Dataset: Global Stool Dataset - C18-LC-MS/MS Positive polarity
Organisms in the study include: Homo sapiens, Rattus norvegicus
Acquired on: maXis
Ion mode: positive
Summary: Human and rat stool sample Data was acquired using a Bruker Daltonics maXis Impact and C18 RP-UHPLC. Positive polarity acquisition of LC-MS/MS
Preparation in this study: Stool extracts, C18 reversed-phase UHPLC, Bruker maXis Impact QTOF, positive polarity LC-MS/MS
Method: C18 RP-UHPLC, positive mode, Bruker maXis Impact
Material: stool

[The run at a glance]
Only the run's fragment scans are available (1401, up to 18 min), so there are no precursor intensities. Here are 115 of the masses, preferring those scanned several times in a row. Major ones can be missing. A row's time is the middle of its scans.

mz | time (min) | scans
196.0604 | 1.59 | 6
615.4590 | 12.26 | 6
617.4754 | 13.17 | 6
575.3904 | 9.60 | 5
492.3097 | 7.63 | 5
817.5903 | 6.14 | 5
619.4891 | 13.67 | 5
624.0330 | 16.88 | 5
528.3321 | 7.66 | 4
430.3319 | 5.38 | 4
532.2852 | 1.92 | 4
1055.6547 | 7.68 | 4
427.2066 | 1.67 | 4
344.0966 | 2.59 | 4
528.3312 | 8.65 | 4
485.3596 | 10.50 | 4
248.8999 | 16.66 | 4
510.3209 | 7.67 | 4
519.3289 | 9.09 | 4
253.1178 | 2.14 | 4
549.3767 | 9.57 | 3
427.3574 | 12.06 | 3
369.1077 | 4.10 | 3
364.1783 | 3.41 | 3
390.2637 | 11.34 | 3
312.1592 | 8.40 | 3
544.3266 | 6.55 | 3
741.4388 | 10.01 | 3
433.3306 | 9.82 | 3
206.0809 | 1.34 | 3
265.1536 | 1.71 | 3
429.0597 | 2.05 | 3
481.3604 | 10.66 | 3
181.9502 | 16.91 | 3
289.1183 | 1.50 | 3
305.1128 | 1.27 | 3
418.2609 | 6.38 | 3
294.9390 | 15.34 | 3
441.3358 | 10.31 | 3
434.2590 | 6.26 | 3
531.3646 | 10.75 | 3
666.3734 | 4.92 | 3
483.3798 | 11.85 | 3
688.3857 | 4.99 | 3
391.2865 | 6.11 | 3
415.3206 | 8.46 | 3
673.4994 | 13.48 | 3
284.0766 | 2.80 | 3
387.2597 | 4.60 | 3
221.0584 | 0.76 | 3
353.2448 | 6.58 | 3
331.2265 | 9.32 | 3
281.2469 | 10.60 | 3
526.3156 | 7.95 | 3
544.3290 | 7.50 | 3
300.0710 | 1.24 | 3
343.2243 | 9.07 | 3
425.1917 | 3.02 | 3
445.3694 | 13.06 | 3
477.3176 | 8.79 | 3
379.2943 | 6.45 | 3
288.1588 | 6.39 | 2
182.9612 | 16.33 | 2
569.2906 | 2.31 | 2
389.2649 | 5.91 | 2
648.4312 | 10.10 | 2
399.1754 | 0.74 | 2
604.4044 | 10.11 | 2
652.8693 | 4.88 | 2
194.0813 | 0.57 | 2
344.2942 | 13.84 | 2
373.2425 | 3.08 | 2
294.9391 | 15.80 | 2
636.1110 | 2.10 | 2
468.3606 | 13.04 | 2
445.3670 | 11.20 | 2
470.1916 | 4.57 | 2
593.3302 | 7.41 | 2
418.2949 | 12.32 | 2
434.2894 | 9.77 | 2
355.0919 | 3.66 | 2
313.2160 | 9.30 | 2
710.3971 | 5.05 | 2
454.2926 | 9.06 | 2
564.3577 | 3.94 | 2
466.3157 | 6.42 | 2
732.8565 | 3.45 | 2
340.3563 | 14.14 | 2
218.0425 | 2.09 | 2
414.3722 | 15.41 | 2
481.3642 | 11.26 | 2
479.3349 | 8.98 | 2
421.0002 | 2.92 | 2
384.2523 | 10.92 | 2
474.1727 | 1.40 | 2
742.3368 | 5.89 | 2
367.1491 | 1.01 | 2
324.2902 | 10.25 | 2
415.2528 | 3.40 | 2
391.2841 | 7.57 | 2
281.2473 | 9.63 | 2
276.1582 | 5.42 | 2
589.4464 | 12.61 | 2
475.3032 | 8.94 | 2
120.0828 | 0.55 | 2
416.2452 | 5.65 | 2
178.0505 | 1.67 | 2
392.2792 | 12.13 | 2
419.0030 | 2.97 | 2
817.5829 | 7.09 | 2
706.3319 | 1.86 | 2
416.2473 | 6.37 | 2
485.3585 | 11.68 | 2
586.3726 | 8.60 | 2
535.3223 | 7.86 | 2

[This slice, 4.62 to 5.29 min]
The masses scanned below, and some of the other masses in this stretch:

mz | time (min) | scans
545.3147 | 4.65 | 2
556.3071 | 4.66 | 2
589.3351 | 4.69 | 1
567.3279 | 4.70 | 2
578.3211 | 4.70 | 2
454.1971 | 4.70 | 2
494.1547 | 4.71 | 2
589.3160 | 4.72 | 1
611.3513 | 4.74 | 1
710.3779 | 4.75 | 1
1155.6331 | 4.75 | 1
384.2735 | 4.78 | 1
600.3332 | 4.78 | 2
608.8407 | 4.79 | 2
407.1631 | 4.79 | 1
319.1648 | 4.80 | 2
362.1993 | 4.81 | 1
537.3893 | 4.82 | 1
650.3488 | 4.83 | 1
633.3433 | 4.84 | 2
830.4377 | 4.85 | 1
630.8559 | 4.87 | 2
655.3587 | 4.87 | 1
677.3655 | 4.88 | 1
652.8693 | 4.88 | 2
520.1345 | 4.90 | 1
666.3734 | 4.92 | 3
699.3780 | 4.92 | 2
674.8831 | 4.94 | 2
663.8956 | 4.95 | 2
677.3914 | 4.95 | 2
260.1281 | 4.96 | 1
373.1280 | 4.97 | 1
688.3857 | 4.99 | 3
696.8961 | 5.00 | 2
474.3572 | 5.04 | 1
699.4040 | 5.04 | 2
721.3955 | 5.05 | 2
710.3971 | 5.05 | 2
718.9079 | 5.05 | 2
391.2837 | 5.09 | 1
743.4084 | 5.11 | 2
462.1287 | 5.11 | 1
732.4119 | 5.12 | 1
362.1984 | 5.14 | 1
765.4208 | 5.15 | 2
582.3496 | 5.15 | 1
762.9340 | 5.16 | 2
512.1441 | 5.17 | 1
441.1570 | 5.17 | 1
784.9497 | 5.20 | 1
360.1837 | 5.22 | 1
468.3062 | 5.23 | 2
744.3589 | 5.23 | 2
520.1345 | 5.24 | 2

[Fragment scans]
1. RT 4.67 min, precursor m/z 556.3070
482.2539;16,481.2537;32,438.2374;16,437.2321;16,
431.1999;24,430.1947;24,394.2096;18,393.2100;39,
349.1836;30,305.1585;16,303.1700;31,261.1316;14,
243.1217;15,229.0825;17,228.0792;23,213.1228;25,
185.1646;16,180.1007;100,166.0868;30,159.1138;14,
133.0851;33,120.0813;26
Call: Low-mass fragments fit 120.0813 C8H10N+. No formula scored well. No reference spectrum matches.

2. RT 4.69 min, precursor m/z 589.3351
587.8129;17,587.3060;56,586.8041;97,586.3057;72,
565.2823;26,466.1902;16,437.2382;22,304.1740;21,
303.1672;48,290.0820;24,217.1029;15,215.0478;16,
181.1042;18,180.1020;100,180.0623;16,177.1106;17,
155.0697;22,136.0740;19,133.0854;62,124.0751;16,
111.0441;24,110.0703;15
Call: Tentative composition C29H45N6O7+. This spectrum alone may not be enough to confirm it. (p = 0.50).
Fragment ions: 110.0703: C5H8N3+ | 111.0441: C6H7O2+ | 124.0751: C7H10NO+ | 155.0697: C8H11O3+ | 180.1020: C10H14NO2+ | 217.1029: C6H13N6O3+ | 290.0820: C18H12NO3+ | 437.2382: C21H33N4O6+

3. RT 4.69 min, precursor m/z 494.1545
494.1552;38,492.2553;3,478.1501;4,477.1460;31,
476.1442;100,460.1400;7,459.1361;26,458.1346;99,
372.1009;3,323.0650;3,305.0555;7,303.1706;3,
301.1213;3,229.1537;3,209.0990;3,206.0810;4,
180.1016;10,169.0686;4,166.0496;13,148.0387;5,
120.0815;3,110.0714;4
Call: Ion C18H21FN9O7+; neutral C18H20FN9O7, RDBE 13; structure open.
Fragment ions: 458.1346: C18H17FN9O5+ | 476.1442: C18H19FN9O6+ | 494.1552: C18H21FN9O7+ (precursor)

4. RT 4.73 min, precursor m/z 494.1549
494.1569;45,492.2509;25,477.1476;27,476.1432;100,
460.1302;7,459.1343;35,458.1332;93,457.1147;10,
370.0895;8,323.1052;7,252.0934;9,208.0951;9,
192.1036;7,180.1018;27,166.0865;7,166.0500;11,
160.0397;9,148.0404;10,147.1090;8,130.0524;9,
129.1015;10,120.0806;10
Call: Formula C18H20FN9O7 ([M+H]+), rings plus double bonds: 13. No structure assigned.
Fragment ions: 129.1015: C6H13N2O+ | 148.0404: C5H7FNO3+ | 192.1036: C8H15FNO3+ | 458.1332: C18H17FN9O5+ | 460.1302: C17H18N9O7+ | 476.1432: C18H19FN9O6+ | 494.1569: C18H21FN9O7+ (precursor)

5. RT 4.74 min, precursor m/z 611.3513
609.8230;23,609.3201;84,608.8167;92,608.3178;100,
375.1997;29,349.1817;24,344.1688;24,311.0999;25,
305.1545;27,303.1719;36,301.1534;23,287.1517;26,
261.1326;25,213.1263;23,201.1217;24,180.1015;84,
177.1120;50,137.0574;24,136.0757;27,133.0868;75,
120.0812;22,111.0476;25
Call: Low-mass fragments fit 120.0812 C8H10N+. No formula scored well. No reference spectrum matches.

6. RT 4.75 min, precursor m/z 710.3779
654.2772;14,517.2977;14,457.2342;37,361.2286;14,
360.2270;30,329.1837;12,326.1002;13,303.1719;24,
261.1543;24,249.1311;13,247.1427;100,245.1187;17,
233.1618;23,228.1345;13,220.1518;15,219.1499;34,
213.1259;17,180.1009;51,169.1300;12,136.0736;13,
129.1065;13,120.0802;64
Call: Low-mass fragments fit 120.0802 C8H10N+. No formula scored well. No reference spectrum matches.

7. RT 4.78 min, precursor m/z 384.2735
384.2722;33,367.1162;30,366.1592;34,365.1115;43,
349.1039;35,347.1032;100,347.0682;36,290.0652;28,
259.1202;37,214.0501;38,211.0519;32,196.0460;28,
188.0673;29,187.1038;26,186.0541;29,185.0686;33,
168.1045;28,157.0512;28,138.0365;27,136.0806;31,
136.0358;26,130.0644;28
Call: No formula scored well. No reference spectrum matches.

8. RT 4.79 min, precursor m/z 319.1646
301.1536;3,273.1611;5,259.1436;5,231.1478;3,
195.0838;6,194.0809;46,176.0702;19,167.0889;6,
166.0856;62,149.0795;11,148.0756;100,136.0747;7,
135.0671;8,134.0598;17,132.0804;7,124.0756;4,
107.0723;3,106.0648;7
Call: The ion is C17H23N2O4+. (p = 0.99).
Fragment ions: 106.0648: C7H8N+ | 124.0756: C7H10NO+ | 132.0804: C9H10N+ | 134.0598: C8H8NO+ | 136.0747: C8H10NO+ | 148.0756: C9H10NO+ | 166.0856: C9H12NO2+ | 176.0702: C10H10NO2+ | 194.0809: C10H12NO3+ | 259.1436: C15H19N2O2+ | 273.1611: C16H21N2O2+

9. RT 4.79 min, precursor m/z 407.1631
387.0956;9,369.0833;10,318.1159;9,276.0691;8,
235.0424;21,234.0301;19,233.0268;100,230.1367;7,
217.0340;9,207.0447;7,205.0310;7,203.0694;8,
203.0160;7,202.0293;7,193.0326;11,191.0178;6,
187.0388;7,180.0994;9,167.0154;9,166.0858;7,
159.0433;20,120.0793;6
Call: C20H27N2O5S+; most likely C20H26N2O5S as [M+H]+. No structure assigned. A better scan would help confirm this. (p = 0.90).
Fragment ions: 120.0793: C8H10N+ | 159.0433: C10H7O2+ | 166.0858: C9H12NO2+ | 167.0154: C8H7O2S+ | 193.0326: C10H9O2S+ | 203.0160: C11H7O2S+ | 203.0694: C12H11O3+ | 205.0310: C11H9O2S+ | 230.1367: C11H20NO4+ | 233.0268: C12H9O3S+ | 235.0424: C12H11O3S+ | 276.0691: C14H14NO3S+ | 318.1159: C17H20NO3S+

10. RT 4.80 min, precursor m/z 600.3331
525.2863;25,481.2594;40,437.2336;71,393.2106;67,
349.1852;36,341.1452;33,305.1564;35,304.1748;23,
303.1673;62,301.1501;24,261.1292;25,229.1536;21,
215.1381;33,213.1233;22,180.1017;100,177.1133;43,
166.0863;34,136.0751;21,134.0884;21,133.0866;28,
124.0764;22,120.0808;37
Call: Low-mass fragments fit 124.0764 C7H10NO+, 120.0808 C8H10N+. No formula scored well. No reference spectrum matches.

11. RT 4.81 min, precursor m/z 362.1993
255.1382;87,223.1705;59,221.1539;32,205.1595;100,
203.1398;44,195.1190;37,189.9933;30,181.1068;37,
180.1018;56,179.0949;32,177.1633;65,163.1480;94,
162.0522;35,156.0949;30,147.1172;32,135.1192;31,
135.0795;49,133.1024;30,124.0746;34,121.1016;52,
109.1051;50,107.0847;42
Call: Low-mass fragments fit 163.1480 C12H19+, 147.1172 C11H15+, 121.1016 C9H13+. No formula scored well. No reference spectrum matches.

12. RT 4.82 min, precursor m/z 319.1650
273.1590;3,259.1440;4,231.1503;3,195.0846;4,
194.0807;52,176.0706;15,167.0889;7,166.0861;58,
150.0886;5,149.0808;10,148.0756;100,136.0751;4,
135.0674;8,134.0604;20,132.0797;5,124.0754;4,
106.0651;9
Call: The ion is C17H23N2O4+. (p = 0.99).
Fragment ions: 106.0651: C7H8N+ | 132.0797: C9H10N+ | 134.0604: C8H8NO+ | 148.0756: C9H10NO+ | 166.0861: C9H12NO2+ | 176.0706: C10H10NO2+ | 194.0807: C10H12NO3+

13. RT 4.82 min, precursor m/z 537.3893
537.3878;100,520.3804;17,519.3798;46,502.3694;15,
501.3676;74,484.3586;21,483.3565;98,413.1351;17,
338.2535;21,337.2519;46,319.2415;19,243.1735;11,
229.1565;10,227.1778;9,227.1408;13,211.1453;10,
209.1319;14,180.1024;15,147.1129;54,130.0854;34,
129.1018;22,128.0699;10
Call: Level 3: C30H52N2O6 | [M+H]+ | Lys-CA or isomer | CC(CCC(=O)NC(CCCCN)C(=O)O)C1CCC2C3C(O)CC4CC(O)CCC4(C)C3CC(O)C12C.
Fragment ions: 128.0699: C6H10NO2+ | 129.1018: C6H13N2O+ | 130.0854: C6H12NO2+ | 147.1129: C6H15N2O2+ | 209.1319: C16H17+ | 211.1453: C11H19N2O2+ | 227.1408: C16H19O+ | 227.1778: C17H23+ | 229.1565: C16H21O+ | 243.1735: C17H23O+ | 483.3565: C30H47N2O3+ | 501.3676: C30H49N2O4+ | 519.3798: C30H51N2O5+ | 537.3878: C30H53N2O6+ (precursor)

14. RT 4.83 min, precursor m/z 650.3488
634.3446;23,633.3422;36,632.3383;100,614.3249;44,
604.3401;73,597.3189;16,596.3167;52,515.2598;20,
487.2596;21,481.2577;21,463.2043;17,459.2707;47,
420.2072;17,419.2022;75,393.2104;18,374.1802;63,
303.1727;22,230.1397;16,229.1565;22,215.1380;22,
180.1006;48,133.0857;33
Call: Mass differences fit H2O to 632.3383, 2 H2O to 614.3249, CH2O2 to 604.3401, 3 H2O to 596.3167. Formula candidates: C29H52N3O13+ 0.26. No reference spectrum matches.

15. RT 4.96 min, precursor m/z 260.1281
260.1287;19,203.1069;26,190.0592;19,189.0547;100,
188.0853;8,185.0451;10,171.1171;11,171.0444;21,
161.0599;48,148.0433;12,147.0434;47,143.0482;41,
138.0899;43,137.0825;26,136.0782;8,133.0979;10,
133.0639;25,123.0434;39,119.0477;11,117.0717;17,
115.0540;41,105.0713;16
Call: C15H18NO3+; most likely C15H17NO3 as [M+H]+. No structure assigned. (p = 0.92).
Candidates for C15H17NO3 [M+H]+, with the chance of each: O=C(C=CC=Cc1ccc(O)c(O)c1)N1CCCC1 (in silico) 0.19 | C=CCN(C)C(=O)C=CC=Cc1ccc(O)c(O)c1 (in silico) 0.03 | other 0.78
Fragment ions: 115.0540: C9H7+ | 119.0477: C8H7O+ | 123.0434: C7H7O2+ | 133.0639: C9H9O+ | 138.0899: C8H12NO+ | 143.0482: C10H7O+ | 147.0434: C9H7O2+ | 161.0599: C10H9O2+ | 171.0444: C11H7O2+ | 171.1171: C13H15+ | 189.0547: C11H9O3+ | 203.1069: C13H15O2+ | 260.1287: C15H18NO3+ (precursor)

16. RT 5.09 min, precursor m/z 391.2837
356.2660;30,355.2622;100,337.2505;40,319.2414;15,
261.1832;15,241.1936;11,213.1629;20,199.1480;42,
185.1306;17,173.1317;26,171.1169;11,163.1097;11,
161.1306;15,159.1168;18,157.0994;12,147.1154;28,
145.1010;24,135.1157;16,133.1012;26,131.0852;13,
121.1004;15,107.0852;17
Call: The ion is C24H39O4+. (p = 1.00). Likely class: Steroids and steroid derivatives.
Candidates, with the chance of each: Apocholic acid, CC(CCC(=O)O)C1CCC2=C3CCC4CC(O)CCC4(C)C3CC(O)C21C as [M+H]+ 0.10 | CC(CCC(=O)O)C1CCC2C3CC(=O)C4CC(O)CCC4(C)C3CCC12C as [M+H]+ 0.04 | 3a,4b,12a-Trihydroxy-5b-cholanoic acid, CC(CCC(=O)O)C1CCC2C3CCC4C(O)C(O)CCC4(C)C3CC(O)C12C as [M+H-H2O]+ 0.04 | CC(CCC(=O)O)C1CCC2C3CCC4(O)CC(O)CCC4(C)C3CC(O)C12C as [M+H-H2O]+ 0.03 | other 0.79
Fragment ions: 107.0852: C8H11+ | 121.1004: C9H13+ | 131.0852: C10H11+ | 133.1012: C10H13+ | 135.1157: C10H15+ | 145.1010: C11H13+ | 147.1154: C11H15+ | 157.0994: C12H13+ | 159.1168: C12H15+ | 161.1306: C12H17+ | 171.1169: C13H15+ | 173.1317: C13H17+ | 185.1306: C14H17+ | 199.1480: C15H19+ | 213.1629: C16H21+ | 241.1936: C18H25+ | 261.1832: C17H25O2+ | 319.2414: C24H31+ | 337.2505: C24H33O+ | 355.2622: C24H35O2+

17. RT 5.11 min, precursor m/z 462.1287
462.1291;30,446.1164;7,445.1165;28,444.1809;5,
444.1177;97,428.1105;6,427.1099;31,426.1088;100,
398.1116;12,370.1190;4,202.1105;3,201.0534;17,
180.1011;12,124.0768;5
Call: Mass differences fit H2O to 444.1177, 2 H2O to 426.1088, CH2O2 + H2O to 398.1116. Formula candidates: C21H21FN3O8+ 0.09. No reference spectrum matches.

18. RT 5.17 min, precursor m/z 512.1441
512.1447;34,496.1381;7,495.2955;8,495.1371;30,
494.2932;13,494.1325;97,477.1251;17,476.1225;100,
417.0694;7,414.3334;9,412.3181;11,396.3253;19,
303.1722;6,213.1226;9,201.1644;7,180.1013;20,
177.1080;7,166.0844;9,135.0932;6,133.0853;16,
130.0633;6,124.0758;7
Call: Mass differences fit H2O to 494.1325, 2 H2O to 476.1225. No formula scored well. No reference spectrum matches.

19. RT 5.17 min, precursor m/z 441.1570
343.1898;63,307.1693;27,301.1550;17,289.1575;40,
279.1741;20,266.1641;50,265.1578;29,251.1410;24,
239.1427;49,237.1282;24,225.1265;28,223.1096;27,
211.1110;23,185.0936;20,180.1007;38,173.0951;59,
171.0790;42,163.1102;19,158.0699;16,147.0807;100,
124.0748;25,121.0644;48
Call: Tentatively CC12C=CC(=O)C=C1CCC1C2C(O)CC2(C)C1CCC2(O)C(=O)COS(=O)(=O)O or a related isomer (C21H28O8S, [M+H]+). (p = 0.50).
Candidates for C21H28O8S [M+H]+, with the chance of each: CC12C=CC(=O)C=C1CCC1C2C(O)CC2(C)C1CCC2(O)C(=O)COS(=O)(=O)O 0.43 | CC12C=CC(=O)C=C1CCC1C2C(O)CC2(C)C1CCC2(OS(=O)(=O)O)C(=O)CO 0.15 | other 0.42
Fragment ions: 121.0644: C8H9O+ | 147.0807: C10H11O+ | 163.1102: C11H15O+ | 171.0790: C12H11O+ | 173.0951: C12H13O+ | 211.1110: C15H15O+ | 223.1096: C16H15O+ | 225.1265: C16H17O+ | 239.1427: C17H19O+ | 251.1410: C18H19O+ | 265.1578: C19H21O+ | 279.1741: C20H23O+ | 307.1693: C18H27O2S+ | 343.1898: C21H27O4+

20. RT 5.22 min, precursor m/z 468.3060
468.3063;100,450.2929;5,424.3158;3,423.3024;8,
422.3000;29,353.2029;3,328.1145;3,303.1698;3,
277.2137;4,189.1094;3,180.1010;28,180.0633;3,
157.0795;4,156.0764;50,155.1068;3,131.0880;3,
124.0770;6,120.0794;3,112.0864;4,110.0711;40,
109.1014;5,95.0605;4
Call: C24H42N3O6+; most likely C24H41N3O6 as [M+H]+. No structure assigned. (p = 0.91).
Fragment ions: 95.0605: C5H7N2+ | 109.1014: C8H13+ | 110.0711: C5H8N3+ | 112.0864: C5H10N3+ | 120.0794: C8H10N+ | 155.1068: C9H15O2+ | 156.0764: C6H10N3O2+ | 180.1010: C10H14NO2+ | 353.2029: C18H29N2O5+ | 422.3000: C23H40N3O4+ | 424.3158: C23H42N3O4+ | 450.2929: C24H40N3O5+ | 468.3063: C24H42N3O6+ (precursor)

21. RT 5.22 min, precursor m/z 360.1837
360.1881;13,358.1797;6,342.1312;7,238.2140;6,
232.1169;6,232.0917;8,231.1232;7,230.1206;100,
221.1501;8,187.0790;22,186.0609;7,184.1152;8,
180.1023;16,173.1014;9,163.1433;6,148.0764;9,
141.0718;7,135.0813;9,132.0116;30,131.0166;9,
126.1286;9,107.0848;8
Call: Low-mass fragments fit 173.1014 C6H13N4O2+, 126.1286 C8H16N+. Formula candidates: C17H30NO5S+ 0.27. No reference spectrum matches.

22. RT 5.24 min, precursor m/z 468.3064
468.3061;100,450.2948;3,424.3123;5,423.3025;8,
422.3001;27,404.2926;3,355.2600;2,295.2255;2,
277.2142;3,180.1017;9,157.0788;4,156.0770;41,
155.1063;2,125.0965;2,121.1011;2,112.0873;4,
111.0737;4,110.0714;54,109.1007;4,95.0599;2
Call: C24H42N3O6+; most likely C24H41N3O6 as [M+H]+. No structure assigned. (p = 0.94).
Fragment ions: 109.1007: C8H13+ | 110.0714: C5H8N3+ | 112.0873: C5H10N3+ | 125.0965: C8H13O+ | 155.1063: C9H15O2+ | 156.0770: C6H10N3O2+ | 180.1017: C10H14NO2+ | 277.2142: C18H29O2+ | 404.2926: C23H38N3O3+ | 422.3001: C23H40N3O4+ | 424.3123: C23H42N3O4+ | 450.2948: C24H40N3O5+ | 468.3061: C24H42N3O6+ (precursor)

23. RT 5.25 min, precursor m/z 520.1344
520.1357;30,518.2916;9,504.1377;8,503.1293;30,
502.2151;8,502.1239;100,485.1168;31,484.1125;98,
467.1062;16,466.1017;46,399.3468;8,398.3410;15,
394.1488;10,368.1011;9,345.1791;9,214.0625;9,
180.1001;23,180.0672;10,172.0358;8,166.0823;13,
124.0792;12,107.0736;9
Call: Mass differences fit H2O to 502.1239, 2 H2O to 484.1125, 3 H2O to 466.1017. Formula candidates: C26H22N3O9+ 0.23. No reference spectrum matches.

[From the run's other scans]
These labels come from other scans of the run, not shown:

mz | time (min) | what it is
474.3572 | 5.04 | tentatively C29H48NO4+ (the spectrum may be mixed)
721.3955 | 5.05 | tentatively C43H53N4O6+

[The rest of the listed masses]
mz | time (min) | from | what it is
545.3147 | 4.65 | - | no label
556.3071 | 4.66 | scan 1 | no label
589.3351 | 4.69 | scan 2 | tentatively C29H45N6O7+
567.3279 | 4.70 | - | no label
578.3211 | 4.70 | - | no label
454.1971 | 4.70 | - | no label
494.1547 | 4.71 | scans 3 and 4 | probably C18H20FN9O7 [M+H]+
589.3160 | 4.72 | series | probably a PEG-type polymer or detergent, in a series 44.026 Da apart in neutral mass
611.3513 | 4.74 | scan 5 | no label
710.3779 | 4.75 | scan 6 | no label
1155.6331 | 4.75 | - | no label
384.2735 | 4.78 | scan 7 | no label
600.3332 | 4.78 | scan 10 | no label
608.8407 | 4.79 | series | probably a PEG-type polymer or detergent, in a series 44.026 Da apart in neutral mass
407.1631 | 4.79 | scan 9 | probably C20H26N2O5S [M+H]+
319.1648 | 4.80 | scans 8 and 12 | C17H23N2O4+
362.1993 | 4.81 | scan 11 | no label
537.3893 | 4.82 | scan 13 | tentatively Lys-CA or an isomer, C30H52N2O6 [M+H]+
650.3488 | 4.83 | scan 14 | no label
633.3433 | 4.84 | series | probably a PEG-type polymer or detergent, in a series 44.026 Da apart in neutral mass
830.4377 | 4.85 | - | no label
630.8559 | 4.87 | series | probably a PEG-type polymer or detergent, in a series 44.026 Da apart in neutral mass
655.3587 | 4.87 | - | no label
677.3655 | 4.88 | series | probably a PEG-type polymer or detergent, in a series 44.026 Da apart in neutral mass
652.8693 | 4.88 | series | probably a PEG-type polymer or detergent, in a series 44.026 Da apart in neutral mass
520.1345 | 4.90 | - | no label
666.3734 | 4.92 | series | probably a PEG-type polymer or detergent, in a series 44.026 Da apart in neutral mass
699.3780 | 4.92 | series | probably a PEG-type polymer or detergent, in a series 44.026 Da apart in neutral mass
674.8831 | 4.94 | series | probably a PEG-type polymer or detergent, in a series 44.026 Da apart in neutral mass
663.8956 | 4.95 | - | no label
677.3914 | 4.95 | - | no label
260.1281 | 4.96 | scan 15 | probably C15H17NO3 [M+H]+
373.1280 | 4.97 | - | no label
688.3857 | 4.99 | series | probably a PEG-type polymer or detergent, in a series 44.026 Da apart in neutral mass
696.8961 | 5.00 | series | probably a PEG-type polymer or detergent, in a series 44.026 Da apart in neutral mass
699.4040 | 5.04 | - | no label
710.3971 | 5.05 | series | probably a PEG-type polymer or detergent, in a series 44.026 Da apart in neutral mass
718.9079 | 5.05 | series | probably a PEG-type polymer or detergent, in a series 44.026 Da apart in neutral mass
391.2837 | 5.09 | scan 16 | C24H39O4+
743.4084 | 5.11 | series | probably a PEG-type polymer or detergent, in a series 44.026 Da apart in neutral mass
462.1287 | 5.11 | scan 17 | no label
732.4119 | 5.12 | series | probably a PEG-type polymer or detergent, in a series 44.026 Da apart in neutral mass
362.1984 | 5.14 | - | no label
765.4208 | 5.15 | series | probably a PEG-type polymer or detergent, in a series 44.026 Da apart in neutral mass
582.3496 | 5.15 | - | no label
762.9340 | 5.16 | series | probably a PEG-type polymer or detergent, in a series 44.026 Da apart in neutral mass
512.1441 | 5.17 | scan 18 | no label
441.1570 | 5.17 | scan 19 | tentatively CC12C=CC(=O)C=C1CCC1C2C(O)CC2(C)C1CCC2(O)C(=O)COS(=O)(=O)O or an isomer, C21H28O8S [M+H]+
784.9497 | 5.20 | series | probably a PEG-type polymer or detergent, in a series 44.026 Da apart in neutral mass
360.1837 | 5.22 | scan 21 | no label
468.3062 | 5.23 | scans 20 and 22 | probably C24H41N3O6 [M+H]+
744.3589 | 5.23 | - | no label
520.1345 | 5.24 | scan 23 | no label